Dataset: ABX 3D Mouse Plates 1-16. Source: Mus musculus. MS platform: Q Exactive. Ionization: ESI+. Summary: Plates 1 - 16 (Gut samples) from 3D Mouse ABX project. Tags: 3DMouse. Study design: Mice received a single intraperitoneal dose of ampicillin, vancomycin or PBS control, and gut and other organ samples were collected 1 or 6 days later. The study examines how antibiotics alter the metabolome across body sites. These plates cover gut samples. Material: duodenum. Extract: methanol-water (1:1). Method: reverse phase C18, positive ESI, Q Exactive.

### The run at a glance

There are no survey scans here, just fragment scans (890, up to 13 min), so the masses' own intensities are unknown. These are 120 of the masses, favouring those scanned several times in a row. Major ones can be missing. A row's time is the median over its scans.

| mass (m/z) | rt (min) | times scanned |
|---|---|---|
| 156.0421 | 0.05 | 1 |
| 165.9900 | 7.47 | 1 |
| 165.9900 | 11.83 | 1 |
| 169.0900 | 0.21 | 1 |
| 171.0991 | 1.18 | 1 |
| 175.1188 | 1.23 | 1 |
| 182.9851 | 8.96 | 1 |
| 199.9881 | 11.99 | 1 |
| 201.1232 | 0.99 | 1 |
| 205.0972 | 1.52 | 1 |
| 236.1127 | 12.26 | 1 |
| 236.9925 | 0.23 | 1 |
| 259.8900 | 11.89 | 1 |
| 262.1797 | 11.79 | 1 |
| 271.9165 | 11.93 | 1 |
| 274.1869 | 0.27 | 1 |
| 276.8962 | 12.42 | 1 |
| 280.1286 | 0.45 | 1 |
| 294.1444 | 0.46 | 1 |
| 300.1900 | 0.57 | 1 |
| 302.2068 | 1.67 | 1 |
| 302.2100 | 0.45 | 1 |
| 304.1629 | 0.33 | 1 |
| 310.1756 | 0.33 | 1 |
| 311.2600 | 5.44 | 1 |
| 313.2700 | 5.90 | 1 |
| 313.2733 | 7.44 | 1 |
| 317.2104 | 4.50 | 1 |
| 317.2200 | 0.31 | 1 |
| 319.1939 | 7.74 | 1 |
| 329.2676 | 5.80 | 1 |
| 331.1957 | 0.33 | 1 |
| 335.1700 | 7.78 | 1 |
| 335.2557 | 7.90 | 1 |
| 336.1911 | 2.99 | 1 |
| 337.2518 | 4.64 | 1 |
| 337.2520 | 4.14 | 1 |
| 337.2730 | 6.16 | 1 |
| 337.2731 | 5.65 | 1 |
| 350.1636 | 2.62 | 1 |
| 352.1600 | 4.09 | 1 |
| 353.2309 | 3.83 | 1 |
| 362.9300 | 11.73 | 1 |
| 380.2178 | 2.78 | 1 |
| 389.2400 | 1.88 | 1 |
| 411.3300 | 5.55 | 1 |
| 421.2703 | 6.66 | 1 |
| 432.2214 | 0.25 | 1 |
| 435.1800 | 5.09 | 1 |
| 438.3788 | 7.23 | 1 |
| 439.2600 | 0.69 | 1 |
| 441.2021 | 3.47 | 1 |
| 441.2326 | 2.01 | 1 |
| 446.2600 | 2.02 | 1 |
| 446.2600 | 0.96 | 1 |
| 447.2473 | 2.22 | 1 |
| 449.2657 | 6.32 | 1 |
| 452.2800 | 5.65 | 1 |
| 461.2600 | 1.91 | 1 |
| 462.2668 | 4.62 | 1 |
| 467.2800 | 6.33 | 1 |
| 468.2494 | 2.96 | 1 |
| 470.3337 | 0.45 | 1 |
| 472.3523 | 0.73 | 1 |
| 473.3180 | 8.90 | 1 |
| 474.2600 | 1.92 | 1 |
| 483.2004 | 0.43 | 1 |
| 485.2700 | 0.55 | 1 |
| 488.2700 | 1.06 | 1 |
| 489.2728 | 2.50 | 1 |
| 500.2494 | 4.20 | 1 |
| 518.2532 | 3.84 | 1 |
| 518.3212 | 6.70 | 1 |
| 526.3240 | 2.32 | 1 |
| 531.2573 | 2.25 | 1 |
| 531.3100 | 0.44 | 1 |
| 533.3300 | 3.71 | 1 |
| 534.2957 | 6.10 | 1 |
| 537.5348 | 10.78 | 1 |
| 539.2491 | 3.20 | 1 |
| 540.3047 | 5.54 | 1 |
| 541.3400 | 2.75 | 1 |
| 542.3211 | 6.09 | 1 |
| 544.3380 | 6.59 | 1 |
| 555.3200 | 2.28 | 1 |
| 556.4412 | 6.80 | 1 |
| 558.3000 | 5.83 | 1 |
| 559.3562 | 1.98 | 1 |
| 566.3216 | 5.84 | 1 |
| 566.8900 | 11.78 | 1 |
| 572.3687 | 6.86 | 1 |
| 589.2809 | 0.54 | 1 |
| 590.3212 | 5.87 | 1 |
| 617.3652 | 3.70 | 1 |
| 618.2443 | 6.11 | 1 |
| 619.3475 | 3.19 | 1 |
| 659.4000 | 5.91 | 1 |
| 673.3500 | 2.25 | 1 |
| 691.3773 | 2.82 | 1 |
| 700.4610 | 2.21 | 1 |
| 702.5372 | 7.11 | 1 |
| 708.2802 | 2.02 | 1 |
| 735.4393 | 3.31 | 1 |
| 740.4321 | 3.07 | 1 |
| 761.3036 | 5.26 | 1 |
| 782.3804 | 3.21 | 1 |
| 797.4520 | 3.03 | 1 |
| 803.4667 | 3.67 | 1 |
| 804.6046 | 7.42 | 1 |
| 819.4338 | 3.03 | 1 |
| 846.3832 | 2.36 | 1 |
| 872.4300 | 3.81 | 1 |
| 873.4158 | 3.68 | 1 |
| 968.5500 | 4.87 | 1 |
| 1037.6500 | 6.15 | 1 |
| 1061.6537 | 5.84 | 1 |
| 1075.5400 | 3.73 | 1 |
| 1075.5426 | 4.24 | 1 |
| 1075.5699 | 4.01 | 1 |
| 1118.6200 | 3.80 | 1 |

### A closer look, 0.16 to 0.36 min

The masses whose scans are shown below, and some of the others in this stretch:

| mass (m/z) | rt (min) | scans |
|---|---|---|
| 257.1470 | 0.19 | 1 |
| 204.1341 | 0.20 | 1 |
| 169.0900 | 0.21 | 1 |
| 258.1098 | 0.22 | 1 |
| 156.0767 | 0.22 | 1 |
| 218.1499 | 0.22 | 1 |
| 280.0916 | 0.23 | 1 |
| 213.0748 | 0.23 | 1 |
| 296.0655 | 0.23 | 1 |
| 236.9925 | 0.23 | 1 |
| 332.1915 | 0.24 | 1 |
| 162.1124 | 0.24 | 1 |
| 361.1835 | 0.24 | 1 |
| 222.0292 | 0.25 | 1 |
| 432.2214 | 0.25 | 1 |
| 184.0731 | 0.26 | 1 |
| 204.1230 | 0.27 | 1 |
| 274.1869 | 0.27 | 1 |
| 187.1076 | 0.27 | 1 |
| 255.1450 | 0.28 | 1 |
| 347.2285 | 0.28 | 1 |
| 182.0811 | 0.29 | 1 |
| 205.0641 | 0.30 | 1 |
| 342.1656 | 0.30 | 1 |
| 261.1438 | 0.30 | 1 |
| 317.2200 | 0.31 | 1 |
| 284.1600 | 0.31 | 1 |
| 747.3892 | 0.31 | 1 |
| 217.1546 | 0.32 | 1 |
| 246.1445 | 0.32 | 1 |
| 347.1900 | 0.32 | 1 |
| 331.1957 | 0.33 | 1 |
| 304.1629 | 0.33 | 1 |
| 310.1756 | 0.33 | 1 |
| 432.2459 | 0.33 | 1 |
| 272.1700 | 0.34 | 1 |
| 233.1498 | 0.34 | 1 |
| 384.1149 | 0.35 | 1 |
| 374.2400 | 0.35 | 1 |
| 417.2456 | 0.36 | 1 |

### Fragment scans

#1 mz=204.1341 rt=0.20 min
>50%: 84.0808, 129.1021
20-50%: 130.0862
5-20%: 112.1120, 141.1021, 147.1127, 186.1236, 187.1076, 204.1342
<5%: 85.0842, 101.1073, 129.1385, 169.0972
[M+H]+ of C8H17N3O3; a weak lead is GK dipeptide, NCCCCC(NC(=O)CN)C(=O)O or something close to it. Estimated probability 0.51. Class: Carboxylic acids and derivatives.
Fragment ions: 204.1342 C8H18N3O3+ precursor | 187.1076 C8H15N2O3+ | 186.1236 C8H16N3O2+ | 147.1127 C6H15N2O2+ | 141.1021 C7H13N2O+ | 130.0862 C6H12NO2+ | 129.1385 C7H17N2+ | 112.1120 C7H14N+ | 101.1073 C5H13N2+ | 84.0808 C5H10N+

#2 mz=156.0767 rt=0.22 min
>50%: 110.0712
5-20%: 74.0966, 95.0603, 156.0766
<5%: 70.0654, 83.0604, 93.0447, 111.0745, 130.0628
[M+H]+ of histidine (C6H9N3O2); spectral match. NC(Cc1cnc[nH]1)C(=O)O. Belongs to Organic acids and derivatives > Carboxylic acids and derivatives.
Fragment ions: 156.0766 C6H10N3O2+ precursor | 110.0712 C5H8N3+ histidine immonium | 95.0603 C5H7N2+ | 93.0447 C5H5N2+ | 83.0604 C4H7N2+ (*Cc1cnc[nH]1)

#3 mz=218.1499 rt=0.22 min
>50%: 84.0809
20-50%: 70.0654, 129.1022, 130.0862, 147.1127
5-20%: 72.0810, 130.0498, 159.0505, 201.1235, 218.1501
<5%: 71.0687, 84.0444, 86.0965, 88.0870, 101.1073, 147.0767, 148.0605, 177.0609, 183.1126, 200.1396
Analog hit: Lys-C4:0 | CCCC(=O)NC(CCCCN)C(=O)O | [M+H]+ | delta +0.9952 | +N -CH. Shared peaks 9, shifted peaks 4. Formula C9H19N3O3, [M+H]+. The link is tentative.
Fragment ions: 218.1501 C9H20N3O3+ precursor | 201.1235 C9H17N2O3+ | 200.1396 C9H18N3O2+ | 183.1126 C9H15N2O2+ | 147.1127 C6H15N2O2+ | 130.0862 C6H12NO2+ | 101.1073 C5H13N2+ | 86.0965 C5H12N+ | 84.0809 C5H10N+ | 72.0810 C4H10N+ | 70.0654 C4H8N+

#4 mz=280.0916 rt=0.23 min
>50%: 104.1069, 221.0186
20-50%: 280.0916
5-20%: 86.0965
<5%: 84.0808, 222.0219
[M+Na]+ of C8H20NO6P: Glycero-3-phosphocholine, C[N+](C)(C)CCOP(=O)([O-])OCC(O)CO. Estimated probability 0.98. Class: Glycerophospholipids.
Fragment ions: 280.0916 C8H20NNaO6P+ precursor | 221.0186 C5H11NaO6P+ (*CCOP(=O)([O-])OCC(O)CO) | 104.1069 C5H14NO+ choline | 86.0965 C5H12N+
Candidates for C8H20NO6P [M+Na]+, with the chance of each: Glycero-3-phosphocholine, C[N+](C)(C)CCOP(=O)([O-])OCC(O)CO, p=0.98 | other, p=0.02

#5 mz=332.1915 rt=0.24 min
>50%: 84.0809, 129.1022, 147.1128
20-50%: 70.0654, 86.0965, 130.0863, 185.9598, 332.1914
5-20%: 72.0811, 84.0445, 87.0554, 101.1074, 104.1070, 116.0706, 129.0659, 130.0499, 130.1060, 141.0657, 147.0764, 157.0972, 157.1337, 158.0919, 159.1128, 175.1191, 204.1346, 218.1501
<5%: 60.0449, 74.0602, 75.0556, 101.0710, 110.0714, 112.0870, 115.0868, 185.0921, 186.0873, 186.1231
Likely formula C13H25N5O5 ([M+H]+, ion C13H26N5O5+). Estimated probability 0.99. Class: Polypeptides.
Fragment ions: 332.1914 C13H26N5O5+ precursor | 218.1501 C9H20N3O3+ | 204.1346 C8H18N3O3+ | 186.1231 C8H16N3O2+ | 186.0873 C7H12N3O3+ | 185.0921 C8H13N2O3+ | 175.1191 C6H15N4O2+ | 159.1128 C7H15N2O2+ | 158.0919 C6H12N3O2+ | 157.1337 C8H17N2O+ | 157.0972 C7H13N2O2+ | 147.1128 C6H15N2O2+ | 147.0764 C5H11N2O3+ | 141.0657 C6H9N2O2+ | 130.0863 C6H12NO2+ | 130.0499 C5H8NO3+ | 129.0659 C5H9N2O2+ | 116.0706 C5H10NO2+ | 112.0870 C5H10N3+ | 110.0714 C5H8N3+ | 104.1070 C5H14NO+ | 101.1074 C5H13N2+ | 101.0710 C4H9N2O+ | 87.0554 C3H7N2O+ | 86.0965 C5H12N+ | 84.0809 C5H10N+ | 84.0445 C4H6NO+ | 75.0556 C2H7N2O+ | 72.0811 C4H10N+ | 70.0654 C4H8N+ | 60.0449 C2H6NO+
Candidates for C13H25N5O5 [M+H]+, with the chance of each: Gly-Gln-Lys, NCCCCC(NC(=O)C(CCC(N)=O)NC(=O)CN)C(=O)O, p=0.15 | other, p=0.85

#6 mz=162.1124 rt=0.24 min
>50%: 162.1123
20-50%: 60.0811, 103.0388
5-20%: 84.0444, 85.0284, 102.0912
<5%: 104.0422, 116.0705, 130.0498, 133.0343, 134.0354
Composition C7H16NO3+; not identified further. Estimated probability 1.00. Class: Organonitrogen compounds.
Fragment ions: 162.1123 C7H16NO3+ precursor | 116.0705 C5H10NO2+ | 103.0388 C4H7O3+ | 102.0912 C5H12NO+ | 85.0284 C4H5O2+ | 84.0444 C4H6NO+ | 60.0811 C3H10N+

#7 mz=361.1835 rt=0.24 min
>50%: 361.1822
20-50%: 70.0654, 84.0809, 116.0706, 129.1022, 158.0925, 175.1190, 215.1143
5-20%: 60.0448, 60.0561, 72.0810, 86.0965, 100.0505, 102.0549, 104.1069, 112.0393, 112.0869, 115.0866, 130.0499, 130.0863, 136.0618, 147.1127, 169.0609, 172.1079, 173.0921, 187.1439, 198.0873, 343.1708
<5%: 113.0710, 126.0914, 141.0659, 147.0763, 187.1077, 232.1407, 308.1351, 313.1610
Likely formula C13H24N6O6 ([M+H]+, ion C13H25N6O6+). Estimated probability 0.97. Class: Polypeptides.
Fragment ions: 361.1822 C13H25N6O6+ precursor | 313.1610 C12H21N6O4+ | 308.1351 C13H18N5O4+ | 232.1407 C8H18N5O3+ | 215.1143 C8H15N4O3+ | 198.0873 C8H12N3O3+ | 187.1439 C9H19N2O2+ | 187.1077 C8H15N2O3+ | 175.1190 C6H15N4O2+ | 173.0921 C7H13N2O3+ | 172.1079 C7H14N3O2+ | 169.0609 C7H9N2O3+ | 158.0925 C6H12N3O2+ | 147.1127 C6H15N2O2+ | 147.0763 C5H11N2O3+ | 141.0659 C6H9N2O2+ | 136.0618 C5H6N5+ | 130.0863 C6H12NO2+ | 130.0499 C5H8NO3+ | 126.0914 C7H12NO+ | 116.0706 C5H10NO2+ | 115.0866 C5H11N2O+ | 113.0710 C5H9N2O+ | 112.0869 C5H10N3+ | 112.0393 C5H6NO2+ | 104.1069 C5H14NO+ | 102.0549 C4H8NO2+ | 100.0505 C3H6N3O+ | 86.0965 C5H12N+ | 84.0809 C5H10N+ | 72.0810 C4H10N+ | 70.0654 C4H8N+ | 60.0448 C2H6NO+

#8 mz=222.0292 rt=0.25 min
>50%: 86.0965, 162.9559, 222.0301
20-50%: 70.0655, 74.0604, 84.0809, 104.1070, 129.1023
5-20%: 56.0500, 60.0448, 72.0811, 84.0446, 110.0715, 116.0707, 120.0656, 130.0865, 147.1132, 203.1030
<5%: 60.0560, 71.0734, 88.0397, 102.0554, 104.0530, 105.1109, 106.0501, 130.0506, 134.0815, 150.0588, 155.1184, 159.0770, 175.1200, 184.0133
[M+K]+ of C5H14NO4P: Phosphocholine, C[N+](C)(C)CCOP(=O)([O-])O. Estimated probability 0.95.
Fragment ions: 222.0301 C5H14KNO4P+ precursor | 162.9559 C2H5KO4P+ | 104.1070 C5H14NO+ choline | 86.0965 C5H12N+ | 84.0809 C5H10N+ | 84.0446 C4H6NO+ | 74.0604 C3H8NO+ | 72.0811 C4H10N+ | 70.0655 C4H8N+ | 60.0448 C2H6NO+ | 56.0500 C3H6N+
Candidates for C5H14NO4P [M+K]+, with the chance of each: Phosphocholine, C[N+](C)(C)CCOP(=O)([O-])O, p=0.95 | other, p=0.05

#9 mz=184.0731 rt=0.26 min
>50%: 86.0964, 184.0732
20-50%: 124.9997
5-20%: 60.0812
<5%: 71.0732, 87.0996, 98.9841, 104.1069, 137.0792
Comes out with scan 8, and together they fit one molecule, C5H14NO4P, as [M+K]+ there and [M+H]+ here. That would make the ion C5H15NO4P+.
Fragment ions: 184.0732 C5H15NO4P+ precursor | 124.9997 C2H6O4P+ | 98.9841 H4O4P+ | 86.0964 C5H12N+ | 60.0812 C3H10N+
Candidates for C5H14NO4P [M]+, with the chance of each: Phosphocholine, C[N+](C)(C)CCOP(=O)([O-])O, p=0.48 | other, p=0.52

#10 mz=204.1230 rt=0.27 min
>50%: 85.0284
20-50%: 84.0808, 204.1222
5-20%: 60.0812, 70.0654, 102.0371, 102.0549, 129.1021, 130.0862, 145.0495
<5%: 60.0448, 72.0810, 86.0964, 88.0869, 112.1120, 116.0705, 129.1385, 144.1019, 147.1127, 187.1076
Composition C9H18NO4+; not identified further. Estimated probability 1.00.
Fragment ions: 204.1222 C9H18NO4+ precursor | 145.0495 C6H9O4+ | 130.0862 C6H12NO2+ | 112.1120 C7H14N+ | 102.0549 C4H8NO2+ | 85.0284 C4H5O2+ | 84.0808 C5H10N+ | 70.0654 C4H8N+ | 60.0812 C3H10N+

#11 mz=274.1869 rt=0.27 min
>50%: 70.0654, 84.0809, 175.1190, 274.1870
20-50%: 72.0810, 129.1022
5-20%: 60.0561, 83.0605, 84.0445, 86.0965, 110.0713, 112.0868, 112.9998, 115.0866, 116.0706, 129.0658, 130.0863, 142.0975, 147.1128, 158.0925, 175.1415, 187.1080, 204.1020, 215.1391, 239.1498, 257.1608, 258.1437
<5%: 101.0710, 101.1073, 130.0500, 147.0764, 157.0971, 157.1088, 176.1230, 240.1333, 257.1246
Likely formula C11H23N5O3 ([M+H]+, ion C11H24N5O3+). Estimated probability 0.95. Class: Carboxylic acids and derivatives.
Fragment ions: 274.1870 C11H24N5O3+ precursor | 257.1608 C11H21N4O3+ | 239.1498 C11H19N4O2+ | 215.1391 C10H19N2O3+ | 187.1080 C8H15N2O3+ | 175.1190 C6H15N4O2+ | 158.0925 C6H12N3O2+ | 157.1088 C6H13N4O+ | 157.0971 C7H13N2O2+ | 147.1128 C6H15N2O2+ | 147.0764 C5H11N2O3+ | 142.0975 C6H12N3O+ | 130.0863 C6H12NO2+ | 130.0500 C5H8NO3+ | 129.0658 C5H9N2O2+ | 116.0706 C5H10NO2+ | 115.0866 C5H11N2O+ | 112.0868 C5H10N3+ | 110.0713 C5H8N3+ | 101.1073 C5H13N2+ | 101.0710 C4H9N2O+ | 86.0965 C5H12N+ | 84.0809 C5H10N+ | 84.0445 C4H6NO+ | 83.0605 C4H7N2+ | 72.0810 C4H10N+ | 70.0654 C4H8N+
Candidates for C11H23N5O3 [M+H]+, with the chance of each: Arg-Val, CC(C)C(NC(=O)C(N)CCCNC(=N)N)C(=O)O, p=0.06 | Valylarginine, CC(C)C(N)C(=O)NC(CCCNC(=N)N)C(=O)O, p=0.04 | other, p=0.90

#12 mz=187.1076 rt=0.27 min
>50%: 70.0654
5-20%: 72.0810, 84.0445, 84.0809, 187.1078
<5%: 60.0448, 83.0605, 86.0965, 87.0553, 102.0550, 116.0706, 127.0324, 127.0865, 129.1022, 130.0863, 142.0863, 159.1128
Comes out with scan 1, and together they fit one molecule, C8H17N3O3, as [M+H]+ there and [M+H-NH3]+ here. That would make the ion C8H15N2O3+.
Fragment ions: 187.1078 C8H15N2O3+ precursor | 159.1128 C7H15N2O2+ | 130.0863 C6H12NO2+ | 116.0706 C5H10NO2+ | 102.0550 C4H8NO2+ | 86.0965 C5H12N+ | 84.0809 C5H10N+ | 84.0445 C4H6NO+ | 72.0810 C4H10N+ | 70.0654 C4H8N+ | 60.0448 C2H6NO+

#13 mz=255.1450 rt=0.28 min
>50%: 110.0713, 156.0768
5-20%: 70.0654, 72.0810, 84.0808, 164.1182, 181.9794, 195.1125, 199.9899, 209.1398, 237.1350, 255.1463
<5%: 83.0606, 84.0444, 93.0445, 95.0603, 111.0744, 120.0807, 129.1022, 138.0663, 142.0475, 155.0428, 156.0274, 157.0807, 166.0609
Likely formula C11H18N4O3 ([M+H]+, ion C11H19N4O3+). Estimated probability 1.00. Class: Carboxylic acids and derivatives.
Fragment ions: 255.1463 C11H19N4O3+ precursor | 237.1350 C11H17N4O2+ | 209.1398 C10H17N4O+ | 195.1125 C10H15N2O2+ | 166.0609 C7H8N3O2+ | 164.1182 C9H14N3+ | 156.0768 C6H10N3O2+ | 110.0713 C5H8N3+ | 84.0808 C5H10N+ | 72.0810 C4H10N+ | 70.0654 C4H8N+

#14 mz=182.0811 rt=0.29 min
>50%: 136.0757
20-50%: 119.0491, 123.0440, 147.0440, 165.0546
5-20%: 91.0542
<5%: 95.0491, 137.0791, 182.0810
Neutral formula C9H11NO3 ([M+H]+); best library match Tyrosine, SMILES NC(Cc1ccc(O)cc1)C(=O)O. Compound class: Organic acids and derivatives / Carboxylic acids and derivatives.
Fragment ions: 182.0810 C9H12NO3+ precursor | 165.0546 C9H9O3+ | 147.0440 C9H7O2+ | 136.0757 C8H10NO+ | 123.0440 C7H7O2+ | 119.0491 C8H7O+ | 95.0491 C6H7O+ | 91.0542 C7H7+

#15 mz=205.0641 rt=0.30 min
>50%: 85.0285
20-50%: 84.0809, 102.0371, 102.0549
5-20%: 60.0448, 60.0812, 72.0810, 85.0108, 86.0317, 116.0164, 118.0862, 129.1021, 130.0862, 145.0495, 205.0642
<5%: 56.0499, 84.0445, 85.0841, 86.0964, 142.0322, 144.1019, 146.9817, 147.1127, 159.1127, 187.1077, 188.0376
Composition C7H13N2O3S+; not identified further. Estimated probability 0.99. Class: Carboxylic acids and derivatives.
Fragment ions: 205.0642 C7H13N2O3S+ precursor | 188.0376 C7H10NO3S+ | 130.0862 C6H12NO2+ | 118.0862 C5H12NO2+ | 116.0164 C4H6NOS+ | 102.0549 C4H8NO2+ | 102.0371 C4H8NS+ | 85.0285 C4H5O2+ | 85.0108 C4H5S+ | 84.0809 C5H10N+ | 72.0810 C4H10N+ | 60.0812 C3H10N+ | 60.0448 C2H6NO+
Candidates for C7H12N2O3S [M+H]+, with the chance of each: 2-[(2-methyl-1,3-thiazolidine-4-carbonyl)amino]acetic acid, CC1NC(C(=O)NCC(=O)O)CS1, p=0.08 | C=CSCC(N)C(=O)NCC(=O)O (in silico), p=0.04 | other, p=0.88

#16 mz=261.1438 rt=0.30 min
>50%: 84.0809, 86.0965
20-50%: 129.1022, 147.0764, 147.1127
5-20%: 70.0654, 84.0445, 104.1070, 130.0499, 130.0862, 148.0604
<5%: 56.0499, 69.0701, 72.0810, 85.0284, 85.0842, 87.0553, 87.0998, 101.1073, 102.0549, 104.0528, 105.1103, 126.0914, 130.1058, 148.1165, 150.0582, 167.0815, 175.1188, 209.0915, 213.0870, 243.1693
Level 3: C11H20N2O5 | [M+H]+ | Leu-Glu or isomer | CC(C)CC(N)C(=O)NC(CCC(=O)O)C(=O)O. Compound class: Organic acids and derivatives > Carboxylic acids and derivatives.
Fragment ions: 148.0604 C5H10NO4+ | 147.1127 C6H15N2O2+ | 147.0764 C5H11N2O3+ | 130.0862 C6H12NO2+ | 130.0499 C5H8NO3+ | 102.0549 C4H8NO2+ | 86.0965 C5H12N+ | 85.0284 C4H5O2+ | 84.0809 C5H10N+ | 84.0445 C4H6NO+ | 72.0810 C4H10N+ | 70.0654 C4H8N+ | 69.0701 C5H9+

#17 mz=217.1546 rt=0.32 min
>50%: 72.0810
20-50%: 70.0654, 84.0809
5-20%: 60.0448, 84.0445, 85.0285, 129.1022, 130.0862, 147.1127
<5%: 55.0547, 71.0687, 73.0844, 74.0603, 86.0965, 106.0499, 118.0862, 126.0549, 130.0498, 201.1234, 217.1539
Likely formula C10H20N2O3 ([M+H]+, ion C10H21N2O3+). Estimated probability 0.99. Class: Carboxylic acids and derivatives.
Fragment ions: 217.1539 C10H21N2O3+ precursor | 147.1127 C6H15N2O2+ | 130.0862 C6H12NO2+ | 130.0498 C5H8NO3+ | 118.0862 C5H12NO2+ | 85.0285 C4H5O2+ | 84.0809 C5H10N+ | 84.0445 C4H6NO+ | 72.0810 C4H10N+ | 70.0654 C4H8N+ | 60.0448 C2H6NO+ | 55.0547 C4H7+
Candidates for C10H20N2O3 [M+H]+, with the chance of each: Valylvaline, CC(C)C(N)C(=O)NC(C(=O)O)C(C)C, p=0.18 | 2-(2-aminopentanoylamino)-3-methylbutanoic acid, CCCC(N)C(=O)NC(C(=O)O)C(C)C, p=0.04 | other, p=0.78

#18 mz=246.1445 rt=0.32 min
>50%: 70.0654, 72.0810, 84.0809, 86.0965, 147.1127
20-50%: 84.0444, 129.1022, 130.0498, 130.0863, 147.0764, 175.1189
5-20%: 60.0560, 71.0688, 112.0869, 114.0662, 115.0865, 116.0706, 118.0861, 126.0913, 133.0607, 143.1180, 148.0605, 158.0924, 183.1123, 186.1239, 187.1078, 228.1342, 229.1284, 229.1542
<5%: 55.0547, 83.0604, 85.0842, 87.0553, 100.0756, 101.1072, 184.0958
Likely formula C10H19N3O4 ([M+H]+, ion C10H20N3O4+). Estimated probability 0.98. Class: Carboxylic acids and derivatives.
Fragment ions: 228.1342 C10H18N3O3+ | 187.1078 C8H15N2O3+ | 186.1239 C8H16N3O2+ | 183.1123 C9H15N2O2+ | 158.0924 C6H12N3O2+ | 148.0605 C5H10NO4+ | 147.1127 C6H15N2O2+ | 147.0764 C5H11N2O3+ | 143.1180 C7H15N2O+ | 133.0607 C4H9N2O3+ | 130.0863 C6H12NO2+ | 130.0498 C5H8NO3+ | 126.0913 C7H12NO+ | 118.0861 C5H12NO2+ | 116.0706 C5H10NO2+ | 115.0865 C5H11N2O+ | 114.0662 C4H8N3O+ | 112.0869 C5H10N3+ | 101.1072 C5H13N2+ | 100.0756 C5H10NO+ | 87.0553 C3H7N2O+ | 86.0965 C5H12N+ | 84.0809 C5H10N+ | 84.0444 C4H6NO+ | 83.0604 C4H7N2+ | 72.0810 C4H10N+ | 70.0654 C4H8N+ | 55.0547 C4H7+

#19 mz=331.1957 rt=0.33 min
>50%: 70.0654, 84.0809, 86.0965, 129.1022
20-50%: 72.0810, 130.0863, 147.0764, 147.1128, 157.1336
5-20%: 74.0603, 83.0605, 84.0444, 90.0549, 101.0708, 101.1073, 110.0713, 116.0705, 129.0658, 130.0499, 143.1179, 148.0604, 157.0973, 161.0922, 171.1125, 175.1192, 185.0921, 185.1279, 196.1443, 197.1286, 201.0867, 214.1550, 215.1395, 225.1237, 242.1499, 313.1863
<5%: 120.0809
Likely formula C14H26N4O5 ([M+H]+, ion C14H27N4O5+). Estimated probability 0.96.
Fragment ions: 313.1863 C14H25N4O4+ | 242.1499 C11H20N3O3+ | 225.1237 C11H17N2O3+ | 215.1395 C10H19N2O3+ | 214.1550 C10H20N3O2+ | 201.0867 C8H13N2O4+ | 197.1286 C10H17N2O2+ | 196.1443 C10H18N3O+ | 185.1279 C9H17N2O2+ | 185.0921 C8H13N2O3+ | 175.1192 C6H15N4O2+ | 171.1125 C8H15N2O2+ | 161.0922 C6H13N2O3+ | 157.1336 C8H17N2O+ | 157.0973 C7H13N2O2+ | 148.0604 C5H10NO4+ | 147.1128 C6H15N2O2+ | 147.0764 C5H11N2O3+ | 143.1179 C7H15N2O+ | 130.0863 C6H12NO2+ | 130.0499 C5H8NO3+ | 129.0658 C5H9N2O2+ | 120.0809 C8H10N+ | 116.0705 C5H10NO2+ | 110.0713 C5H8N3+ | 101.1073 C5H13N2+ | 101.0708 C4H9N2O+ | 90.0549 C3H8NO2+ | 86.0965 C5H12N+ | 84.0809 C5H10N+ | 84.0444 C4H6NO+ | 83.0605 C4H7N2+ | 74.0603 C3H8NO+ | 72.0810 C4H10N+ | 70.0654 C4H8N+
Candidates for C14H26N4O5 [M+H]+, with the chance of each: Ala-Leu-Gln, CC(C)CC(NC(=O)C(C)N)C(=O)NC(CCC(N)=O)C(=O)O, p=0.10 | Ile-Ala-Gln, CCC(C)C(N)C(=O)NC(C)C(=O)NC(CCC(N)=O)C(=O)O, p=0.06 | Leu-Ala-Gln, CC(C)CC(N)C(=O)NC(C)C(=O)NC(CCC(N)=O)C(=O)O, p=0.05 | Ala-Ile-Gln, CCC(C)C(NC(=O)C(C)N)C(=O)NC(CCC(N)=O)C(=O)O, p=0.05 | other, p=0.74

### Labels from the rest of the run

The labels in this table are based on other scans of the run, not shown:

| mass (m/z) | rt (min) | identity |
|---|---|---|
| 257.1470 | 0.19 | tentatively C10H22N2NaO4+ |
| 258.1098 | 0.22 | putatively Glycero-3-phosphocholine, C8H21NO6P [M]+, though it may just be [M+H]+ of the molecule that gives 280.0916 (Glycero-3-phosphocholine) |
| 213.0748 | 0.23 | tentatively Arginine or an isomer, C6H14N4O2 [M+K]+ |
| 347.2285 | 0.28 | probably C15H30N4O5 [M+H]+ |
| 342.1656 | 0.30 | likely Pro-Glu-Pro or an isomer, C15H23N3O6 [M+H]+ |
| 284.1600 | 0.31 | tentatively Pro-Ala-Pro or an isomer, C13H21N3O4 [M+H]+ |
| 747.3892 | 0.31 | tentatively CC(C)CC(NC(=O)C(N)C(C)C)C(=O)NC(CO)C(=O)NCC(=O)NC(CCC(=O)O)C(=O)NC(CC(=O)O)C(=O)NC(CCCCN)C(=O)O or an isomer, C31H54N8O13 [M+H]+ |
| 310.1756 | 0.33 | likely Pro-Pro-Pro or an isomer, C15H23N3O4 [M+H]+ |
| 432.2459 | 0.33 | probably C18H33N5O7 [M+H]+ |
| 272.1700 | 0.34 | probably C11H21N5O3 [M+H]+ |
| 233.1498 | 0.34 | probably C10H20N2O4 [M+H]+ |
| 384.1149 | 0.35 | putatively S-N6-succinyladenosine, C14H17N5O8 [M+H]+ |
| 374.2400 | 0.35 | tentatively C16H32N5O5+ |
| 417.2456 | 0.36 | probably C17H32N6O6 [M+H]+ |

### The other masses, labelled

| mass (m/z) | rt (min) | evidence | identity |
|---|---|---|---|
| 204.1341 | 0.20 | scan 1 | tentatively GK dipeptide or an isomer, C8H17N3O3 [M+H]+ |
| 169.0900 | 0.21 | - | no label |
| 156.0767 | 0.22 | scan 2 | putatively histidine, C6H9N3O2 [M+H]+ |
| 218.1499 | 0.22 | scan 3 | probably C9H19N3O3 [M+H]+ |
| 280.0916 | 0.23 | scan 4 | Glycero-3-phosphocholine, C8H20NO6P [M+Na]+ |
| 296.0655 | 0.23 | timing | probably [M+K]+ of the molecule that gives 280.0916 (Glycero-3-phosphocholine) |
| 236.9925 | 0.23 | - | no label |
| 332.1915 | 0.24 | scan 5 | probably C13H25N5O5 [M+H]+ |
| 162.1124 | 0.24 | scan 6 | C7H16NO3+ |
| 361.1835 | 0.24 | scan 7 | probably C13H24N6O6 [M+H]+ |
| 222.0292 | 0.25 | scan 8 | Phosphocholine, C5H14NO4P [M+K]+ |
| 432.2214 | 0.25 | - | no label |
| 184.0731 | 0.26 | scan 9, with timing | probably [M+H]+ of the molecule that gives 222.0292 (Phosphocholine) |
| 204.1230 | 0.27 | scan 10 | C9H18NO4+ |
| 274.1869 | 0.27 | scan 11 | probably C11H23N5O3 [M+H]+ |
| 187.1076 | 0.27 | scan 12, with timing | probably [M+H-NH3]+ of the molecule that gives 204.1341 (tentatively GK dipeptide or an isomer) |
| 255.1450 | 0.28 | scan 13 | probably C11H18N4O3 [M+H]+ |
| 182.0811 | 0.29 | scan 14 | putatively Tyrosine, C9H11NO3 [M+H]+ |
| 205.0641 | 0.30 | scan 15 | C7H13N2O3S+ |
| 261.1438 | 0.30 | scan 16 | tentatively Leu-Glu or an isomer, C11H20N2O5 [M+H]+ |
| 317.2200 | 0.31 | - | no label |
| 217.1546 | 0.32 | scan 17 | probably C10H20N2O3 [M+H]+ |
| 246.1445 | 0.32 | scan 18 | probably C10H19N3O4 [M+H]+ |
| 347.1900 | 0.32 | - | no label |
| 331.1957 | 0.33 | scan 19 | probably C14H26N4O5 [M+H]+ |
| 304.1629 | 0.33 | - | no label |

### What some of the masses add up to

- At 0.20 min, 2 masses probably come from one molecule, tentatively GK dipeptide or an isomer (C8H17N3O3): 204.1341 [M+H]+ and 187.1076 [M+H-NH3]+.
- At 0.23 min, 2 masses probably come from one molecule, Glycero-3-phosphocholine (C8H20NO6P): 280.0916 [M+Na]+ and 296.0655 [M+K]+.
- At 0.25 min, 2 masses probably come from one molecule, Phosphocholine (C5H14NO4P): 222.0292 [M+K]+ and 184.0731 [M+H]+.